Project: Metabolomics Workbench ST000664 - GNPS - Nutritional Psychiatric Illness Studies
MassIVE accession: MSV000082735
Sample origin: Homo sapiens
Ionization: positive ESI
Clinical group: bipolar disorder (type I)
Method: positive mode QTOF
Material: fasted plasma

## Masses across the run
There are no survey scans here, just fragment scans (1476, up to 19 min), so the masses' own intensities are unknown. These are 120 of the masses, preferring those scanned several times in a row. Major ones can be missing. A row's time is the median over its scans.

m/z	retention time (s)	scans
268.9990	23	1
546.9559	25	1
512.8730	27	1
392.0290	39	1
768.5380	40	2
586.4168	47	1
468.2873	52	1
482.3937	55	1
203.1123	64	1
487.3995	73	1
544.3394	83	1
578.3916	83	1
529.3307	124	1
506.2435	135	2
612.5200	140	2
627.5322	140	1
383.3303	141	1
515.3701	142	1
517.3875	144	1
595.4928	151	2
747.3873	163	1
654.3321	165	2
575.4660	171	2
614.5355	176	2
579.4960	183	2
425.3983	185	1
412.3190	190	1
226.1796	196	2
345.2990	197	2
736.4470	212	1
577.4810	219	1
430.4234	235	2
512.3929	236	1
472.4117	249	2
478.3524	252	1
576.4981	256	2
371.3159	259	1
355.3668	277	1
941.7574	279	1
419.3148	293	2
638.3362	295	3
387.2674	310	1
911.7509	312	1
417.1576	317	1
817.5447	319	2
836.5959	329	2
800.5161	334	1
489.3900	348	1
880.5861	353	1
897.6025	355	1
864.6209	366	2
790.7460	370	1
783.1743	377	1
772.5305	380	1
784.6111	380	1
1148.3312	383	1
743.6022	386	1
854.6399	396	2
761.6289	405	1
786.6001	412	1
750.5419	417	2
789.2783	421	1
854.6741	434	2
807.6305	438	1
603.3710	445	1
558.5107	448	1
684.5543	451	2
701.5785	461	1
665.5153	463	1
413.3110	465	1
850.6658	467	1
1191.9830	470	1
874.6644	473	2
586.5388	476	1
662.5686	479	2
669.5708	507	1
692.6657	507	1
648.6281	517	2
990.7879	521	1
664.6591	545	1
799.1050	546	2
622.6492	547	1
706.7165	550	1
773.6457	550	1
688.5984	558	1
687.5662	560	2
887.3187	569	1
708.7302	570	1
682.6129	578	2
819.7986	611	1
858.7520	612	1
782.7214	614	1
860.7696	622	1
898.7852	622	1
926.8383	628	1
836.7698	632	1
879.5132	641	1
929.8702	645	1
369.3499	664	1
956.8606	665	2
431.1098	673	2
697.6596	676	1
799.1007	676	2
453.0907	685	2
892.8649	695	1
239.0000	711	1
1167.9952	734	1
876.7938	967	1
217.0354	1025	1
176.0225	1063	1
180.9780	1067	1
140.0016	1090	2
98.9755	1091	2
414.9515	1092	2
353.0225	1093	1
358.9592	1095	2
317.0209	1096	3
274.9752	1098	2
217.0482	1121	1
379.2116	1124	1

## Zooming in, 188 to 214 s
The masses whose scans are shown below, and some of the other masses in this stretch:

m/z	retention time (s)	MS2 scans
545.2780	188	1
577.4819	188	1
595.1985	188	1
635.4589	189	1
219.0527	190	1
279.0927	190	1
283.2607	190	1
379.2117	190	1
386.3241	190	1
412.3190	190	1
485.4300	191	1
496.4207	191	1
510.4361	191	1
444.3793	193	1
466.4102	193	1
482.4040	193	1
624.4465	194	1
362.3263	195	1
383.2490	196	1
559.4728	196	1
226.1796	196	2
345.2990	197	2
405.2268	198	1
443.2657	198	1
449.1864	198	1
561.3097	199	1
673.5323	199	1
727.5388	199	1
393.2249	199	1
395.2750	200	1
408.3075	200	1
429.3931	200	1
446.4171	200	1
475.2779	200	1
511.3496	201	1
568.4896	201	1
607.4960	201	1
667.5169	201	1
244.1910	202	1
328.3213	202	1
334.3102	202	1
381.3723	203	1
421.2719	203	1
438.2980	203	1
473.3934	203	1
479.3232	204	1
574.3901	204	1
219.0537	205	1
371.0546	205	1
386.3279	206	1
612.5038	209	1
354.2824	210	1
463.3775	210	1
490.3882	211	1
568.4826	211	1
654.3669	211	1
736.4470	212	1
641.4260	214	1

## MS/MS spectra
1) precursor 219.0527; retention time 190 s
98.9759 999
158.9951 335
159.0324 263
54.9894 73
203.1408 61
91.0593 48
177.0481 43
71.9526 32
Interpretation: Reads as metal adduct ion. (p = 0.60)

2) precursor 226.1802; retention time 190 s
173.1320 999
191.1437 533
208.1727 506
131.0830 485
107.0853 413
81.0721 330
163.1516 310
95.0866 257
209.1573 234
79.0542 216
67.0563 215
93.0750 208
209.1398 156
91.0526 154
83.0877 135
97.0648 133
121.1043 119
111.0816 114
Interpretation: Precursor loses H2O + NH3 to 191.1437. Small ions: 111.0816 C7H11O+, 107.0853 C8H11+, 95.0866 C7H11+, 79.0542 C6H7+.

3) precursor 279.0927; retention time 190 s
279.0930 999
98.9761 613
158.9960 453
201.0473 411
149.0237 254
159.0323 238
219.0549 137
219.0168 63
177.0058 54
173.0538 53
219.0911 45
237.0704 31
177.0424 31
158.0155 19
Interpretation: Ion formula C18H16OP+; adduct and structure open. Some main peaks are unassigned, so the spectrum may be mixed.

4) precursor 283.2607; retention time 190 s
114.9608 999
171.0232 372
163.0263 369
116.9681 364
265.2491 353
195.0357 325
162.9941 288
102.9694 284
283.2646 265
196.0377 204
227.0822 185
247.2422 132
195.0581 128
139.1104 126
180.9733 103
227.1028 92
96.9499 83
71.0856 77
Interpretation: Ion formula C18H35O2+; adduct and structure open. Possibly formed in the source. Some main peaks are unassigned, so the spectrum may be mixed.

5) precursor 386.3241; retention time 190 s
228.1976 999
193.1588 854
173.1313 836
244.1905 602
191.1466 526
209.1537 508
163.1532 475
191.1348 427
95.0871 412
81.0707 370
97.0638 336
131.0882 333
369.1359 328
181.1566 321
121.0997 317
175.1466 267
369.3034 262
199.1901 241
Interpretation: Small ions: 81.0707 C6H9+.

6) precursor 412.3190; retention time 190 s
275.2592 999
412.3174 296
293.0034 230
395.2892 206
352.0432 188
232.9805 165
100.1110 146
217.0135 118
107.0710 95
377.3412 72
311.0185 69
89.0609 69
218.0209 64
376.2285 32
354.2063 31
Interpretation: Small ions: 107.0710 C4H11O3+, 89.0609 C4H9O2+. Candidate ion formulas, none certain: C22H42N3O4+, score 0.43.

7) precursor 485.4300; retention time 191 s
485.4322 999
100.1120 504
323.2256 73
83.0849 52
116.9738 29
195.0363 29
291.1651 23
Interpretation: Best ion formula, uncertain: C28H57N2O4+. (p = 0.59).
Fragment ions:
- 83.0849 C6H11+
- 100.1120 C6H14N+
- 485.4322 precursor

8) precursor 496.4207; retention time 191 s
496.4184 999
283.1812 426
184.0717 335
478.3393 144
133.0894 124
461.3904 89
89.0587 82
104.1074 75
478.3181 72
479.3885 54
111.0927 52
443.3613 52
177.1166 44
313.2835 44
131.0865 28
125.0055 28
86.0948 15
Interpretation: Small ions: 131.0865 C10H11+, 111.0927 C6H11N2+, 104.1074 C5H14NO+. Commonly read as 104.1074 (choline), though other structures fit.

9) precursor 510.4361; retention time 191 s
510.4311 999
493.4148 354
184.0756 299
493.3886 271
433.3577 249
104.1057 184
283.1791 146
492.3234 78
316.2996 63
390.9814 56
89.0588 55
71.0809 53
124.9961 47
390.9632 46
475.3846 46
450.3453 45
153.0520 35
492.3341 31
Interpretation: Small ions: 89.0588 C4H9O2+. Commonly read as 89.0588 (polyethylene glycol unit), though other structures fit.

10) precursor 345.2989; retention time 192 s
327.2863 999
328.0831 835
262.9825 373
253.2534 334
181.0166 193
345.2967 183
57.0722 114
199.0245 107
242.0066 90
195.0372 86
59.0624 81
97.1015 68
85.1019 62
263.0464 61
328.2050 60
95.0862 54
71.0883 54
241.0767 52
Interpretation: Ion formula C20H41O4+; adduct and structure open. This scan alone may not settle the call.

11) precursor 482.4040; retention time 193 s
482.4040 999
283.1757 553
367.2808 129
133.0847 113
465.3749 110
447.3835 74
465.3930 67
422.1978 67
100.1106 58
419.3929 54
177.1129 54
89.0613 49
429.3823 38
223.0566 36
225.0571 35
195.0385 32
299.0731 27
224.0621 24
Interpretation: Best ion formula, uncertain: C25H56NO7+. This scan alone may not settle the call.

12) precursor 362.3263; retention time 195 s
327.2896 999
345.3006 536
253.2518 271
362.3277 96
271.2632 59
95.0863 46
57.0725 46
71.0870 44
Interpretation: Likely the lipid MG 17:0 (C20H40O4, [M+NH4]+). (p = 0.83).
Fragment ions:
- 95.0863 C7H11+
- 253.2518 C17H33O+
- 271.2632 C17H35O2+
- 327.2896 C20H39O3+
- 345.3006 C20H41O4+
- 362.3277 precursor

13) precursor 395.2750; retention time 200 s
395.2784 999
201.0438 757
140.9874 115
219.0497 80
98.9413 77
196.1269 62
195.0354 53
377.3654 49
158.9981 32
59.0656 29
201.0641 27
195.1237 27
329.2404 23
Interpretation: Best ion formula, uncertain: C21H40NaO5+. Another ion of the same compound would help confirm this.

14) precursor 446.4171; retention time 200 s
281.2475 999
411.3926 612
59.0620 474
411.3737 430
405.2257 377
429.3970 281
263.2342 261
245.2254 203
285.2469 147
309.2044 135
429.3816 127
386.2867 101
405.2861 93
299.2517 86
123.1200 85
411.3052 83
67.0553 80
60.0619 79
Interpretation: Small ions: 67.0553 C5H7+.

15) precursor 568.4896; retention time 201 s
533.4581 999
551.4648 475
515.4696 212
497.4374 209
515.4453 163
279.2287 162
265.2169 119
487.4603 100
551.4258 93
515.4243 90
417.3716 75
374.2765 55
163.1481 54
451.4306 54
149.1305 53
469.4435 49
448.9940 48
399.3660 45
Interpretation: Best ion formula, uncertain: C34H66NO5+. (p = 0.58).
Fragment ions:
- 163.1481 C12H19+
- 265.2169 C17H29O2+
- 451.4306 C33H55+
- 469.4435 C33H57O+
- 497.4374 C34H57O2+
- 515.4453 C34H59O3+
- 515.4696 C31H63O5+
- 533.4581 C34H61O4+
- 551.4648 C34H63O5+

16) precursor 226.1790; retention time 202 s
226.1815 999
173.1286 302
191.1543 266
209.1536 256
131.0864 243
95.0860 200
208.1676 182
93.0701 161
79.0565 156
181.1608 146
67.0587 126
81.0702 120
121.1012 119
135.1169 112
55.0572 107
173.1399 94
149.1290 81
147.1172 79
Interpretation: Ion formula C13H24NO2+; adduct and structure open. This scan alone may not settle the call.

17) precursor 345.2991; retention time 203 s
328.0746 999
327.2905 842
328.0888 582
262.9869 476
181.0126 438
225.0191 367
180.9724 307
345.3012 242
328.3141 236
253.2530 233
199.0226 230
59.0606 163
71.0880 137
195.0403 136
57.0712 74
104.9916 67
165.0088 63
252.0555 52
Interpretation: Appears at about the same time as scan 12, and the two masses fit one molecule, C20H40O4, as [M+NH4]+ there and [M+H]+ here. The ion is then C20H41O4+.

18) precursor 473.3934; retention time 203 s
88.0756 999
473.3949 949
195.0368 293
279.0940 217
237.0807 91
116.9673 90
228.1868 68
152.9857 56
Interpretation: Small ions: 88.0756 C4H10NO+. Candidate ion formulas, none certain: C26H53N2O5+, score 0.12.

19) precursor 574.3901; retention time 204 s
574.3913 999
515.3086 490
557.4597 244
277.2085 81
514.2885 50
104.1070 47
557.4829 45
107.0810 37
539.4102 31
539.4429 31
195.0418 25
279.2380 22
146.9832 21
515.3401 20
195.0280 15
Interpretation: Small ions: 107.0810 C3H11N2O2+, 104.1070 C5H14NO+.

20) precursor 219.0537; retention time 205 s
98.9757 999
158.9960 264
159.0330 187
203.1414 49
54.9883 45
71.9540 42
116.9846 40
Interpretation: Reads as metal adduct ion. (p = 0.60)

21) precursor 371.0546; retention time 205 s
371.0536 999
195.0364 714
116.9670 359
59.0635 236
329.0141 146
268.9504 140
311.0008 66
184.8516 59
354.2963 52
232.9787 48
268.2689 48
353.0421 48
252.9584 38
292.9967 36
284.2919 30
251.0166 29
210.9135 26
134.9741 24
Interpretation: Reads as metal adduct ion. This scan alone may not settle the call. (p = 0.73)

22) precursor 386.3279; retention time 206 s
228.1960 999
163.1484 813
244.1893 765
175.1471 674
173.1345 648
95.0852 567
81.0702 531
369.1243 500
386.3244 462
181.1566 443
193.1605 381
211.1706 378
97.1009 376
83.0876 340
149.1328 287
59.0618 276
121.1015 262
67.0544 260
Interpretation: Small ions: 163.1484 C12H19+, 149.1328 C11H17+, 121.1015 C9H13+, 97.1009 C7H13+, 95.0852 C7H11+, 81.0702 C6H9+, 67.0544 C5H7+.

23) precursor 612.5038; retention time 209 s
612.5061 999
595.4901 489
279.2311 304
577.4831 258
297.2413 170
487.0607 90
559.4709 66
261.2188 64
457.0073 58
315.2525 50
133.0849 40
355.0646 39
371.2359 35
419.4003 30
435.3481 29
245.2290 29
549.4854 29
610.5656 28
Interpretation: Best ion formula, uncertain: C33H66N5O5+. This scan alone may not settle the call.

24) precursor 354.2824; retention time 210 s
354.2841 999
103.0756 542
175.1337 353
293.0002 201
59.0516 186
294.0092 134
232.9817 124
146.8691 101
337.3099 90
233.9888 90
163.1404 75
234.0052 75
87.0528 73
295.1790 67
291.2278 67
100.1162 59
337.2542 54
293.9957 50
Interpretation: Best ion formula, uncertain: C17H40NO6+. This scan alone may not settle the call.

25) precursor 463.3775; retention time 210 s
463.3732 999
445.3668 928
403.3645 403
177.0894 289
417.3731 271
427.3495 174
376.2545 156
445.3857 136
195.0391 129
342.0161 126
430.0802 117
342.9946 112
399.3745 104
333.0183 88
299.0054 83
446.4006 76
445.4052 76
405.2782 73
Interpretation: Precursor loses H2O to 445.3668, CH2O2 to 417.3731.

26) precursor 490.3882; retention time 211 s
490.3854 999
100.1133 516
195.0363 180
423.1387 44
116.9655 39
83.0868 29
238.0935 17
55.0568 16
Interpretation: Small ions: 100.1133 C6H14N+, 83.0868 C6H11+.

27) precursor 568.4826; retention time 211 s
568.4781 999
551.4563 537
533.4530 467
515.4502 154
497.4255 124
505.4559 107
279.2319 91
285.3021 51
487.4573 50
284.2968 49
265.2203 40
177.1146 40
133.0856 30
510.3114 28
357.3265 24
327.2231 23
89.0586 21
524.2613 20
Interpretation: Tentatively CCCCCCCCCCCCCCCCOCCOCCOCCOCCOCCOCCOCCO or a related isomer (C30H62O8, [M+NH4]+).

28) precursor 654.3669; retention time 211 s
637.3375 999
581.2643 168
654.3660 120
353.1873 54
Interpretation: Candidate ion formulas, none certain: C41H47F3N3O+, score 0.09.

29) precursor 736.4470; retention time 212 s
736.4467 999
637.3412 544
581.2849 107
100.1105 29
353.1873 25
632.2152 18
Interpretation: Candidate ion formulas, none certain: C36H66NO14+, score 0.30.

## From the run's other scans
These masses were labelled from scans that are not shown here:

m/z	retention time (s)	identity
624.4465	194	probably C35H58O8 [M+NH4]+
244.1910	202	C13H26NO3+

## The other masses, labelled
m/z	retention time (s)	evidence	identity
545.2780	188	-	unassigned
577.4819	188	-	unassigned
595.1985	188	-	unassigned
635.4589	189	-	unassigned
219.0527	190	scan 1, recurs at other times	probably a metal adduct ion (perhaps background, or a peak's tail)
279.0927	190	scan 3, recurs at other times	probably C18H16OP+ (the spectrum may be mixed) (perhaps background, or a peak's tail)
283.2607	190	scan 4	probably C18H35O2+ (the spectrum may be mixed)
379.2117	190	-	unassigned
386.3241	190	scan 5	unassigned
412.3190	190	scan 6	unassigned
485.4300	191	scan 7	tentatively C28H57N2O4+
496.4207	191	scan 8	unassigned
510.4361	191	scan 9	unassigned
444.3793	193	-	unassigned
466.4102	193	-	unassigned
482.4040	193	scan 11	tentatively C25H56NO7+
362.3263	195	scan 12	likely MG 17:0, C20H40O4 [M+NH4]+
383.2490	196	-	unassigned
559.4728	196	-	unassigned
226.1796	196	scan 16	probably C13H24NO2+
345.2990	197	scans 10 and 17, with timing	probably [M+H]+ of the molecule that gives 362.3263 (likely MG 17:0)
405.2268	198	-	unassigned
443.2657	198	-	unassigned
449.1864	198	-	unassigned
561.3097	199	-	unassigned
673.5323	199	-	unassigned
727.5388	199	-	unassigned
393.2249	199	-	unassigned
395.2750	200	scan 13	tentatively C21H40NaO5+
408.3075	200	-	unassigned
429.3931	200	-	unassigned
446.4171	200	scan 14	unassigned
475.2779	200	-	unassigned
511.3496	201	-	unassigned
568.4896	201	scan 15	tentatively C34H66NO5+
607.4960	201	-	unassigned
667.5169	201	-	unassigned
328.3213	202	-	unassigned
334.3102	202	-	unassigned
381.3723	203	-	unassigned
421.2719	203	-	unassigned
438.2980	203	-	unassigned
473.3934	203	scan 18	unassigned
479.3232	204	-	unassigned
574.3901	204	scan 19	unassigned
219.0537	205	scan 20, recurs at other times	probably a metal adduct ion (perhaps background, or a peak's tail)
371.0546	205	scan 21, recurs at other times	probably a metal adduct ion (perhaps background, or a peak's tail)
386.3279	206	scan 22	unassigned
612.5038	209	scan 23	tentatively C33H66N5O5+
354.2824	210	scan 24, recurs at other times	tentatively C17H40NO6+ (perhaps background, or a peak's tail)
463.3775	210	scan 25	unassigned
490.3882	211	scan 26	unassigned
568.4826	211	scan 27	tentatively CCCCCCCCCCCCCCCCOCCOCCOCCOCCOCCOCCOCCO or an isomer, C30H62O8 [M+NH4]+, usually a lab contaminant
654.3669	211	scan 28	unassigned
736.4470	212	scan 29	unassigned
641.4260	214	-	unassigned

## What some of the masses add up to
- At 195 s, 2 masses probably come from one molecule, likely MG 17:0 (C20H40O4): 362.3263 [M+NH4]+ and 345.2990 [M+H]+.